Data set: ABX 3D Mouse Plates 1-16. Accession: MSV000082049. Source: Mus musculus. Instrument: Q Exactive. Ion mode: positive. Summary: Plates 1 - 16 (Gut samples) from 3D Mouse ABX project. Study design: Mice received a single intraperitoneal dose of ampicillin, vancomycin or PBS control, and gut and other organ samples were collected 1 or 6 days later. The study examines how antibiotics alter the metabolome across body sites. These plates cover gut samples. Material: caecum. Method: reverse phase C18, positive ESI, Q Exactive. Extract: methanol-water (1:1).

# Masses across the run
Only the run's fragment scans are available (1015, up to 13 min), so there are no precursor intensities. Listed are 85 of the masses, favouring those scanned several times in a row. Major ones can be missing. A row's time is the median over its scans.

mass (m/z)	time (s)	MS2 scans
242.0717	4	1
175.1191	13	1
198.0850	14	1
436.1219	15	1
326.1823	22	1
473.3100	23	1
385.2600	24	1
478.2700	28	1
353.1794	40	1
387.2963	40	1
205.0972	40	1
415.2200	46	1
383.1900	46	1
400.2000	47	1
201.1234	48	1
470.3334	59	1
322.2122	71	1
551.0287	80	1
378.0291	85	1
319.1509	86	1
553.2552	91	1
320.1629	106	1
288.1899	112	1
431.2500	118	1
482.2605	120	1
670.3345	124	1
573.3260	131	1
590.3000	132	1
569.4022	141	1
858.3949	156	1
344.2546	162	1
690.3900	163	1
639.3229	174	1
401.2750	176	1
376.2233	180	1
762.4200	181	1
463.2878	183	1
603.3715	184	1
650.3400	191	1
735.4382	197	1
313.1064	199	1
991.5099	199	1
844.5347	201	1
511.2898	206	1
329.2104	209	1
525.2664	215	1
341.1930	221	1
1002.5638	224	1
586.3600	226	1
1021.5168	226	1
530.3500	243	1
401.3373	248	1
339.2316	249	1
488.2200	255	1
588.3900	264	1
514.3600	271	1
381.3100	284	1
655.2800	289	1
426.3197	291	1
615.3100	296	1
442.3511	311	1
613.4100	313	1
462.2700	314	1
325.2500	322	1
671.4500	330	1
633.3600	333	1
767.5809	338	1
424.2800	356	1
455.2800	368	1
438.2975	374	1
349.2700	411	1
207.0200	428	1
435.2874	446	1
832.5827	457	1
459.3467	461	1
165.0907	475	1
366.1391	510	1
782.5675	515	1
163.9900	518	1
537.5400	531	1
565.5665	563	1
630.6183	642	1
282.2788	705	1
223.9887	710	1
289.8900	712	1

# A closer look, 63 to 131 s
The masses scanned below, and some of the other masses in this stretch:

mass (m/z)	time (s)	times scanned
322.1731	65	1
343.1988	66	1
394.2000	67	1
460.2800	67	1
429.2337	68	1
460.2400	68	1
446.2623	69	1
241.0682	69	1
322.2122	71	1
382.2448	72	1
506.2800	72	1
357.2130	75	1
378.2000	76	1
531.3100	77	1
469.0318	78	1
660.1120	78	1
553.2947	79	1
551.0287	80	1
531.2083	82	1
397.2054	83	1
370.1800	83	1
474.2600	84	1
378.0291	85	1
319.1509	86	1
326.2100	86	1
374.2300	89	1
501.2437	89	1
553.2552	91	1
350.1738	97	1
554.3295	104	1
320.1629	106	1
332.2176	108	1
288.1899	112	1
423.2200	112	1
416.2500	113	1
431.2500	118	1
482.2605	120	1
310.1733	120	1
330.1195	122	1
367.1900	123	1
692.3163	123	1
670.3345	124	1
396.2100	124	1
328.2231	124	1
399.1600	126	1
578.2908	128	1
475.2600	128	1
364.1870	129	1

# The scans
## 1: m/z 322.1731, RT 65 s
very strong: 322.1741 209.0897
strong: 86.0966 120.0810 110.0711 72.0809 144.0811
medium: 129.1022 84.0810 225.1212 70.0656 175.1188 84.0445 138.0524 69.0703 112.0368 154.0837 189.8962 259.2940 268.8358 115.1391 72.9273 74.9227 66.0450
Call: Tentative composition C14H25N3NaO4+. Estimated probability 0.65.
Peak formulas, by exact mass: 69.0703 C5H9+; 70.0656 C4H8N+; 72.0809 C4H10N+; 84.0445 C4H6NO+; 84.0810 C5H10N+; 86.0966 C5H12N+; 110.0711 C5H8N3+; 112.0368 C3H7NNaO2+; 120.0810 C8H10N+; 138.0524 C5H9NNaO2+; 144.0811 C10H10N+; 154.0837 C6H13NNaO2+; 209.0897 C8H14N2NaO3+; 225.1212 C9H18N2NaO3+; 322.1741 C14H25N3NaO4+ precursor

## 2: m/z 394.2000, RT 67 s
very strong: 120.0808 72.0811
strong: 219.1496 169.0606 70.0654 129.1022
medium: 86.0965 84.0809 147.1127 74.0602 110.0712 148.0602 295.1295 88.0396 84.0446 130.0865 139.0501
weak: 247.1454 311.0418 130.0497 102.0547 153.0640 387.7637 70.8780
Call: Fragments with one fitting formula: 169.0606 C7H9N2O3+, 147.1127 C6H15N2O2+, 120.0808 C8H10N+, 110.0712 C5H8N3+, 88.0396 C3H6NO2+, 86.0965 C5H12N+, 84.0809 C5H10N+, 74.0602 C3H8NO+, 72.0811 C4H10N+, 70.0654 C4H8N+. Commonly read as 120.0808 (phenylalanine immonium), 70.0654 (proline immonium), though other structures fit. Tentative formulas, best first: C16H32N3O6S+ 0.26.

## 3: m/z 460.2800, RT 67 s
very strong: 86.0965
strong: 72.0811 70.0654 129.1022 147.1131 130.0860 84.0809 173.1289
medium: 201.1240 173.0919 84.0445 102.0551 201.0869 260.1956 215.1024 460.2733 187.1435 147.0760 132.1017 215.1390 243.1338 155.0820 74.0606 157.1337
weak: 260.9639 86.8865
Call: Tentative composition C21H44NNaO6P+. This spectrum alone may not be enough to confirm it. Estimated probability 0.55.
Peak formulas, by exact mass: 70.0654 C4H8N+; 72.0811 C4H10N+; 74.0606 C3H8NO+; 84.0445 C4H6NO+; 84.0809 C5H10N+; 86.0965 C5H12N+; 102.0551 C4H8NO2+; 130.0860 C6H12NO2+; 132.1017 C6H14NO2+

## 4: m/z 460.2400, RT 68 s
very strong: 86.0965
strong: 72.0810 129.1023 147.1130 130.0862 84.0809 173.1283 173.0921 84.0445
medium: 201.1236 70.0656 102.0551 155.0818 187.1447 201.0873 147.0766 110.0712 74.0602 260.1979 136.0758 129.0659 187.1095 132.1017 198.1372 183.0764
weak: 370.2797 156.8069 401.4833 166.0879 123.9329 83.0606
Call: Likely formula C19H33N5O8 ([M+H]+, ion C19H34N5O8+). Estimated probability 0.86.
Peak formulas, by exact mass: 70.0656 C4H8N+; 72.0810 C4H10N+; 74.0602 C3H8NO+; 84.0445 C4H6NO+; 84.0809 C5H10N+; 86.0965 C5H12N+; 102.0551 C4H8NO2+; 110.0712 C5H8N3+; 129.0659 C5H9N2O2+; 130.0862 C6H12NO2+; 132.1017 C6H14NO2+; 136.0758 C8H10NO+; 147.0766 C5H11N2O3+; 147.1130 C6H15N2O2+; 155.0818 C7H11N2O2+; 173.0921 C7H13N2O3+; 173.1283 C8H17N2O2+; 183.0764 C8H11N2O3+; 187.1447 C9H19N2O2+; 201.0873 C8H13N2O4+; 201.1236 C9H17N2O3+; 260.1979 C12H26N3O3+

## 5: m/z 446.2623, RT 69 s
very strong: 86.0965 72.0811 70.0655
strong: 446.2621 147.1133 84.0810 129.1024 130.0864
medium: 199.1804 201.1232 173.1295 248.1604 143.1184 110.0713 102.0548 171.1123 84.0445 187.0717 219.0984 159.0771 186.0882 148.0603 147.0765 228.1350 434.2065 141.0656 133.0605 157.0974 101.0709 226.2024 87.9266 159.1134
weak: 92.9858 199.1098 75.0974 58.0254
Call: Likely formula C19H35N5O7 ([M+H]+, ion C19H36N5O7+). A better scan would help confirm this. Estimated probability 0.85.
Possible structures for C19H35N5O7 [M+H]+ (probability): CC(C)CC(NC(=O)C(CO)NC(=O)C(CCC(N)=O)NC(=O)C(N)C(C)C)C(=O)O (in silico) (8%); CCC(C)C(NC(=O)C(CO)NC(=O)C(CCC(N)=O)NC(=O)C(N)C(C)C)C(=O)O (in silico) (4%); something else (88%)
Peak formulas, by exact mass: 70.0655 C4H8N+; 72.0811 C4H10N+; 84.0445 C4H6NO+; 84.0810 C5H10N+; 86.0965 C5H12N+; 101.0709 C4H9N2O+; 102.0548 C4H8NO2+; 110.0713 C5H8N3+; 130.0864 C6H12NO2+; 133.0605 C4H9N2O3+; 141.0656 C6H9N2O2+; 143.1184 C7H15N2O+; 147.0765 C5H11N2O3+; 147.1133 C6H15N2O2+; 148.0603 C5H10NO4+; 157.0974 C7H13N2O2+; 159.0771 C6H11N2O3+; 159.1134 C7H15N2O2+; 171.1123 C8H15N2O2+; 173.1295 C8H17N2O2+; 186.0882 C7H12N3O3+; 187.0717 C7H11N2O4+; 199.1804 C11H23N2O+; 201.1232 C9H17N2O3+; 219.0984 C8H15N2O5+; 226.2024 C11H24N5+; 228.1350 C10H18N3O3+; 248.1604 C10H22N3O4+; 446.2621 C19H36N5O7+ precursor

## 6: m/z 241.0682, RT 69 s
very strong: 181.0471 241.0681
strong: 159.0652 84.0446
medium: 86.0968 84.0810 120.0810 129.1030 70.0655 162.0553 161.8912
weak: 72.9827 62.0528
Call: Precursor loses C2H4O2 to 181.0471. Fragments with one fitting formula: 120.0810 C8H10N+, 84.0446 C4H6NO+, 70.0655 C4H8N+. Commonly read as 84.0446 (glutamate or glutamine fragment), though other structures fit.

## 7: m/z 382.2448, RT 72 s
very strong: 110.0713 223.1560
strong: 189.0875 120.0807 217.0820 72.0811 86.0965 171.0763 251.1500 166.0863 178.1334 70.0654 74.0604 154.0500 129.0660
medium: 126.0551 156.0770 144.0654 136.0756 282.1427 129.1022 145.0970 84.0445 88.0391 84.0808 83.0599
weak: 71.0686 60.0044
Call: Tentatively CCC(C)C(NC(=O)C(N)CC(C)C)C(=O)NC(Cc1cnc[nH]1)C(=O)O or a related isomer (C18H31N5O4, [M+H]+). Estimated probability 0.51.
Peak formulas, by exact mass: 70.0654 C4H8N+; 72.0811 C4H10N+; 74.0604 C3H8NO+; 83.0599 C4H7N2+; 84.0445 C4H6NO+; 84.0808 C5H10N+; 86.0965 C5H12N+; 88.0391 C3H6NO2+; 110.0713 C5H8N3+; 120.0807 C8H10N+; 126.0551 C6H8NO2+; 129.0660 C5H9N2O2+; 136.0756 C8H10NO+; 144.0654 C6H10NO3+; 145.0970 C6H13N2O2+; 154.0500 C7H8NO3+; 156.0770 C6H10N3O2+; 166.0863 C9H12NO2+; 171.0763 C7H11N2O3+; 178.1334 C10H16N3+; 189.0875 C7H13N2O4+; 223.1560 C11H19N4O+; 251.1500 C12H19N4O2+

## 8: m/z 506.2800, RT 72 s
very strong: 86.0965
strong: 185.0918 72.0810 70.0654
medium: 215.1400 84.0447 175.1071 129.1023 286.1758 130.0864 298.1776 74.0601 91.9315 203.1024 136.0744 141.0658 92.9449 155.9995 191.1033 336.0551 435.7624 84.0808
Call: Tentative composition C21H40N5O9+. Estimated probability 0.65.
Possible structures for C21H39N5O9 [M+H]+ (probability): CC(C)CC(NC(=O)C(NC(=O)C(N)C(C)O)C(C)O)C(=O)NC(C(=O)NC(C)C(=O)O)C(C)O (in silico) (11%); something else (89%)
Peak formulas, by exact mass: 70.0654 C4H8N+; 72.0810 C4H10N+; 74.0601 C3H8NO+; 84.0447 C4H6NO+; 84.0808 C5H10N+; 86.0965 C5H12N+; 130.0864 C6H12NO2+; 141.0658 C6H9N2O2+; 175.1071 C7H15N2O3+; 185.0918 C8H13N2O3+; 191.1033 C7H15N2O4+; 203.1024 C8H15N2O4+; 215.1400 C10H19N2O3+; 286.1758 C13H24N3O4+

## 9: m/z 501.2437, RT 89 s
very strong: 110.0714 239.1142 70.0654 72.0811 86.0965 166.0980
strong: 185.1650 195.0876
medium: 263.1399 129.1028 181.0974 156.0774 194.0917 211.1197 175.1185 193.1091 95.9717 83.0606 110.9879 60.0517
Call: The ion is C24H33N6O6+. A better scan would help confirm this. Estimated probability 0.94.
Peak formulas, by exact mass: 70.0654 C4H8N+; 72.0811 C4H10N+; 83.0606 C4H7N2+; 86.0965 C5H12N+; 110.0714 C5H8N3+; 156.0774 C6H10N3O2+; 166.0980 C8H12N3O+; 175.1185 C6H15N4O2+; 181.0974 C9H13N2O2+; 185.1650 C10H21N2O+; 193.1091 C9H13N4O+; 194.0917 C9H12N3O2+; 195.0876 C8H11N4O2+; 211.1197 C9H15N4O2+; 239.1142 C10H15N4O3+; 263.1399 C14H19N2O3+

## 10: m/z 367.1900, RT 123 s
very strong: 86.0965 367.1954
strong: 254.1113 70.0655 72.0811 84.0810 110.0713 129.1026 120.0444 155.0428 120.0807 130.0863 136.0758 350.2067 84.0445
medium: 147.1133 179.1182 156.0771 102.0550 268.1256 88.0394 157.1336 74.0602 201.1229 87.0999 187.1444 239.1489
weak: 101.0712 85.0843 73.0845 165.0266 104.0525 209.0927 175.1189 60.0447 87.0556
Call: Fragments with one fitting formula: 157.1336 C8H17N2O+, 136.0758 C8H10NO+, 130.0863 C6H12NO2+, 120.0807 C8H10N+, 110.0713 C5H8N3+, 102.0550 C4H8NO2+, 88.0394 C3H6NO2+, 86.0965 C5H12N+, 84.0810 C5H10N+, 84.0445 C4H6NO+, 72.0811 C4H10N+, 70.0655 C4H8N+. Commonly read as 136.0758 (tyrosine immonium), 120.0807 (phenylalanine immonium), 110.0713 (histidine immonium), though other structures fit.

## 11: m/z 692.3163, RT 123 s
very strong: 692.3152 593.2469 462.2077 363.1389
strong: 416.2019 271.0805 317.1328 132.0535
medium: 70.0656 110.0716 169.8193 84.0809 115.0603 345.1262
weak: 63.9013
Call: Tentative composition C28H47N9NaO8S+. Estimated probability 0.62.
Peak formulas, by exact mass: 70.0656 C4H8N+; 84.0809 C5H10N+; 110.0716 C5H8N3+; 132.0535 C5H7N3Na+; 593.2469 C23H38N8NaO7S+; 692.3152 C28H47N9NaO8S+ precursor

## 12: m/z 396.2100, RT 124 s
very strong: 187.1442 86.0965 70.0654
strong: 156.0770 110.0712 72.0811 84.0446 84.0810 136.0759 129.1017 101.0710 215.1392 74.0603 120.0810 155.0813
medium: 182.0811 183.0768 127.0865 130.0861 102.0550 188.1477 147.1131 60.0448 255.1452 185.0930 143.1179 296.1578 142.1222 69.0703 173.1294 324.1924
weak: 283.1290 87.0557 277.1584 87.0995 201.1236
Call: Likely formula C19H29N3O6 ([M+H]+, ion C19H30N3O6+). Estimated probability 0.97.
Possible structures for C19H29N3O6 [M+H]+ (probability): Leu-Thr-Tyr, CC(C)CC(N)C(=O)NC(C(=O)NC(Cc1ccc(O)cc1)C(=O)O)C(C)O (8%); Thr-Leu-Tyr, CC(C)CC(NC(=O)C(N)C(C)O)C(=O)NC(Cc1ccc(O)cc1)C(=O)O (3%); something else (89%)
Peak formulas, by exact mass: 60.0448 C2H6NO+; 69.0703 C5H9+; 70.0654 C4H8N+; 72.0811 C4H10N+; 74.0603 C3H8NO+; 84.0446 C4H6NO+; 84.0810 C5H10N+; 86.0965 C5H12N+; 101.0710 C4H9N2O+; 102.0550 C4H8NO2+; 110.0712 C5H8N3+; 120.0810 C8H10N+; 127.0865 C6H11N2O+; 130.0861 C6H12NO2+; 136.0759 C8H10NO+; 142.1222 C8H16NO+; 143.1179 C7H15N2O+; 147.1131 C6H15N2O2+; 155.0813 C7H11N2O2+; 156.0770 C6H10N3O2+; 173.1294 C8H17N2O2+; 182.0811 C9H12NO3+; 183.0768 C8H11N2O3+; 185.0930 C8H13N2O3+; 187.1442 C9H19N2O2+; 215.1392 C10H19N2O3+; 324.1924 C16H26N3O4+

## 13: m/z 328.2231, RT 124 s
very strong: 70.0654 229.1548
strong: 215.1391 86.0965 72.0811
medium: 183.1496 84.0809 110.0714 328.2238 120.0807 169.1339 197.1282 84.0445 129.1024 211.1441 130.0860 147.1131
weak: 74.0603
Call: Tentatively CCC(C)C(NC(=O)C1CCCN1C(=O)C(N)C(C)C)C(=O)O or a related isomer (C16H29N3O4, [M+H]+). Estimated probability 0.52.
Possible structures for C16H29N3O4 [M+H]+ (probability): CCC(C)C(NC(=O)C1CCCN1C(=O)C(N)C(C)C)C(=O)O (32%); Diprotin B, CC(C)CC(NC(=O)C1CCCN1C(=O)C(N)C(C)C)C(=O)O (21%); Ile-Pro-Val, CCC(C)C(N)C(=O)N1CCCC1C(=O)NC(C(=O)O)C(C)C (4%); something else (43%)
Peak formulas, by exact mass: 70.0654 C4H8N+; 72.0811 C4H10N+; 84.0445 C4H6NO+; 84.0809 C5H10N+; 86.0965 C5H12N+; 110.0714 C5H8N3+; 120.0807 C8H10N+; 130.0860 C6H12NO2+; 147.1131 C6H15N2O2+; 169.1339 C9H17N2O+; 183.1496 C10H19N2O+; 197.1282 C10H17N2O2+; 211.1441 C11H19N2O2+; 215.1391 C10H19N2O3+; 229.1548 C11H21N2O3+; 328.2238 C16H30N3O4+ precursor

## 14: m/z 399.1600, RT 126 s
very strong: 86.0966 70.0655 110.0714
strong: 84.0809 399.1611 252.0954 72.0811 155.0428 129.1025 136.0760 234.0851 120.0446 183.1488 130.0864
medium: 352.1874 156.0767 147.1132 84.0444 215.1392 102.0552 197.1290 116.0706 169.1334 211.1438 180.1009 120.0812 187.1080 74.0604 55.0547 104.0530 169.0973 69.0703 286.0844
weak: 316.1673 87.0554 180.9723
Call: Fragments with one fitting formula: 156.0767 C6H10N3O2+, 136.0760 C8H10NO+, 130.0864 C6H12NO2+, 120.0812 C8H10N+, 116.0706 C5H10NO2+, 102.0552 C4H8NO2+, 86.0966 C5H12N+, 84.0809 C5H10N+, 84.0444 C4H6NO+, 72.0811 C4H10N+, 70.0655 C4H8N+. Commonly read as 136.0760 (tyrosine immonium), 86.0966 (leucine or isoleucine immonium), 84.0809 (lysine or pipecolate immonium), though other structures fit.

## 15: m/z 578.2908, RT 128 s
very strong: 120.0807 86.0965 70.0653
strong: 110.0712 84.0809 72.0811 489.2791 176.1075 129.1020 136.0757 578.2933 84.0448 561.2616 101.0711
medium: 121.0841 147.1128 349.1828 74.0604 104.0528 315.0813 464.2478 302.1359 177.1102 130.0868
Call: Likely formula C24H41N7O8 ([M+Na]+, ion C24H41N7NaO8+). This ion alone may not settle the call. Estimated probability 0.82.
Peak formulas, by exact mass: 70.0653 C4H8N+; 72.0811 C4H10N+; 74.0604 C3H8NO+; 84.0448 C4H6NO+; 84.0809 C5H10N+; 86.0965 C5H12N+; 101.0711 C4H9N2O+; 110.0712 C5H8N3+; 120.0807 C8H10N+; 130.0868 C6H12NO2+; 136.0757 C8H10NO+; 147.1128 C6H15N2O2+; 176.1075 C11H14NO+; 489.2791 C22H38N6NaO5+; 561.2616 C24H38N6NaO8+; 578.2933 C24H41N7NaO8+ precursor

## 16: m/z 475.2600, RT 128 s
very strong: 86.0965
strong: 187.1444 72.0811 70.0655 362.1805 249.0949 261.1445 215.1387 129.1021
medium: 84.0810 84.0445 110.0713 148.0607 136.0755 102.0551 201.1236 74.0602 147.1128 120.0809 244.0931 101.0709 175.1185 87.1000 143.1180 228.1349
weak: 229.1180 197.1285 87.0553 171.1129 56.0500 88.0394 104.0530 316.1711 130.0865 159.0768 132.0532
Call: Fragments with one fitting formula: 147.1128 C6H15N2O2+, 143.1180 C7H15N2O+, 120.0809 C8H10N+, 110.0713 C5H8N3+, 102.0551 C4H8NO2+, 101.0709 C4H9N2O+, 86.0965 C5H12N+, 84.0810 C5H10N+, 84.0445 C4H6NO+, 74.0602 C3H8NO+, 72.0811 C4H10N+, 70.0655 C4H8N+. Commonly read as 86.0965 (leucine or isoleucine immonium), 70.0655 (proline immonium), though other structures fit.

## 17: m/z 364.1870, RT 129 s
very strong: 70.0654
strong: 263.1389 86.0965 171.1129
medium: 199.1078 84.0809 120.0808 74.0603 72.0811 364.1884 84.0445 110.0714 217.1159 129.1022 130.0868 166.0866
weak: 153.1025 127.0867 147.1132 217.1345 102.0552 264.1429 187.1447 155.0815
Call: Likely Thr-Pro-Phe, CC(O)C(N)C(=O)N1CCCC1C(=O)NC(Cc1ccccc1)C(=O)O or a close isomer (C18H25N3O5, [M+H]+). Estimated probability 0.73.
Peak formulas, by exact mass: 70.0654 C4H8N+; 72.0811 C4H10N+; 74.0603 C3H8NO+; 84.0445 C4H6NO+; 84.0809 C5H10N+; 86.0965 C5H12N+; 110.0714 C5H8N3+; 120.0808 C8H10N+; 130.0868 C6H12NO2+; 166.0866 C9H12NO2+; 171.1129 C8H15N2O2+; 199.1078 C9H15N2O3+; 263.1389 C14H19N2O3+; 364.1884 C18H26N3O5+ precursor

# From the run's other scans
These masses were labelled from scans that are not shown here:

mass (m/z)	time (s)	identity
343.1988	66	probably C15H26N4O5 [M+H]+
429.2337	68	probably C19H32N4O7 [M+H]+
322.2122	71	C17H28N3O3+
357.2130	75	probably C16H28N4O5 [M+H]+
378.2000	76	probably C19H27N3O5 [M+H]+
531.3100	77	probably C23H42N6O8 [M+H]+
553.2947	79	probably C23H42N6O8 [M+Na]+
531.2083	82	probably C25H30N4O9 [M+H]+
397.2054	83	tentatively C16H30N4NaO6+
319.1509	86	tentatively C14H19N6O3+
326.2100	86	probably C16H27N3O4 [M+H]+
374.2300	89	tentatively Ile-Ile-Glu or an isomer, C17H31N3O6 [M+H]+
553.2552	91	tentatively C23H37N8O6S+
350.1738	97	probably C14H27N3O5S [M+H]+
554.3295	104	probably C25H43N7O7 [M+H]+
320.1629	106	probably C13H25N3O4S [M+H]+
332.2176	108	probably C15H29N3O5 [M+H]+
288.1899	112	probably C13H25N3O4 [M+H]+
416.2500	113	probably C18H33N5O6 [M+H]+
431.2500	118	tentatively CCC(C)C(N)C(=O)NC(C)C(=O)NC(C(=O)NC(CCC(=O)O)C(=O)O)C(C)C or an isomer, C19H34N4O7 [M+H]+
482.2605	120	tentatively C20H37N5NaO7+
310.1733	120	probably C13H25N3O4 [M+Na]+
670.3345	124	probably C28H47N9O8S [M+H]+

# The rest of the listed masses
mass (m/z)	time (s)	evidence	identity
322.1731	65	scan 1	tentatively C14H25N3NaO4+
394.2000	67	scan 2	unassigned
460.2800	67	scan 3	tentatively C21H44NNaO6P+
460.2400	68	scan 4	probably C19H33N5O8 [M+H]+
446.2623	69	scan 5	probably C19H35N5O7 [M+H]+
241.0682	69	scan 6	unassigned
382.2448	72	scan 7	tentatively CCC(C)C(NC(=O)C(N)CC(C)C)C(=O)NC(Cc1cnc[nH]1)C(=O)O or an isomer, C18H31N5O4 [M+H]+
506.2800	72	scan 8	tentatively C21H40N5O9+
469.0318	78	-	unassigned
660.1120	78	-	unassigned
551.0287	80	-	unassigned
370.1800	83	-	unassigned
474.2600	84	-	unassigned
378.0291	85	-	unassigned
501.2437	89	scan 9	probably C24H33N6O6+
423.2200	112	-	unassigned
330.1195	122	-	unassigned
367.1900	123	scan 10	unassigned
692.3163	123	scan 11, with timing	probably [M+Na]+ of the molecule that gives 670.3345 (C28H47N9O8S)
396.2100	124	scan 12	probably C19H29N3O6 [M+H]+
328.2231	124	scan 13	tentatively CCC(C)C(NC(=O)C1CCCN1C(=O)C(N)C(C)C)C(=O)O or an isomer, C16H29N3O4 [M+H]+
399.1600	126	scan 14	unassigned
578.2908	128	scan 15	probably C24H41N7O8 [M+Na]+
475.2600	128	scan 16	unassigned
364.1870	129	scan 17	likely Thr-Pro-Phe or an isomer, C18H25N3O5 [M+H]+

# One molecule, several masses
- At 124 s, 2 masses probably come from one molecule, C28H47N9O8S: 670.3345 [M+H]+ and 692.3163 [M+Na]+.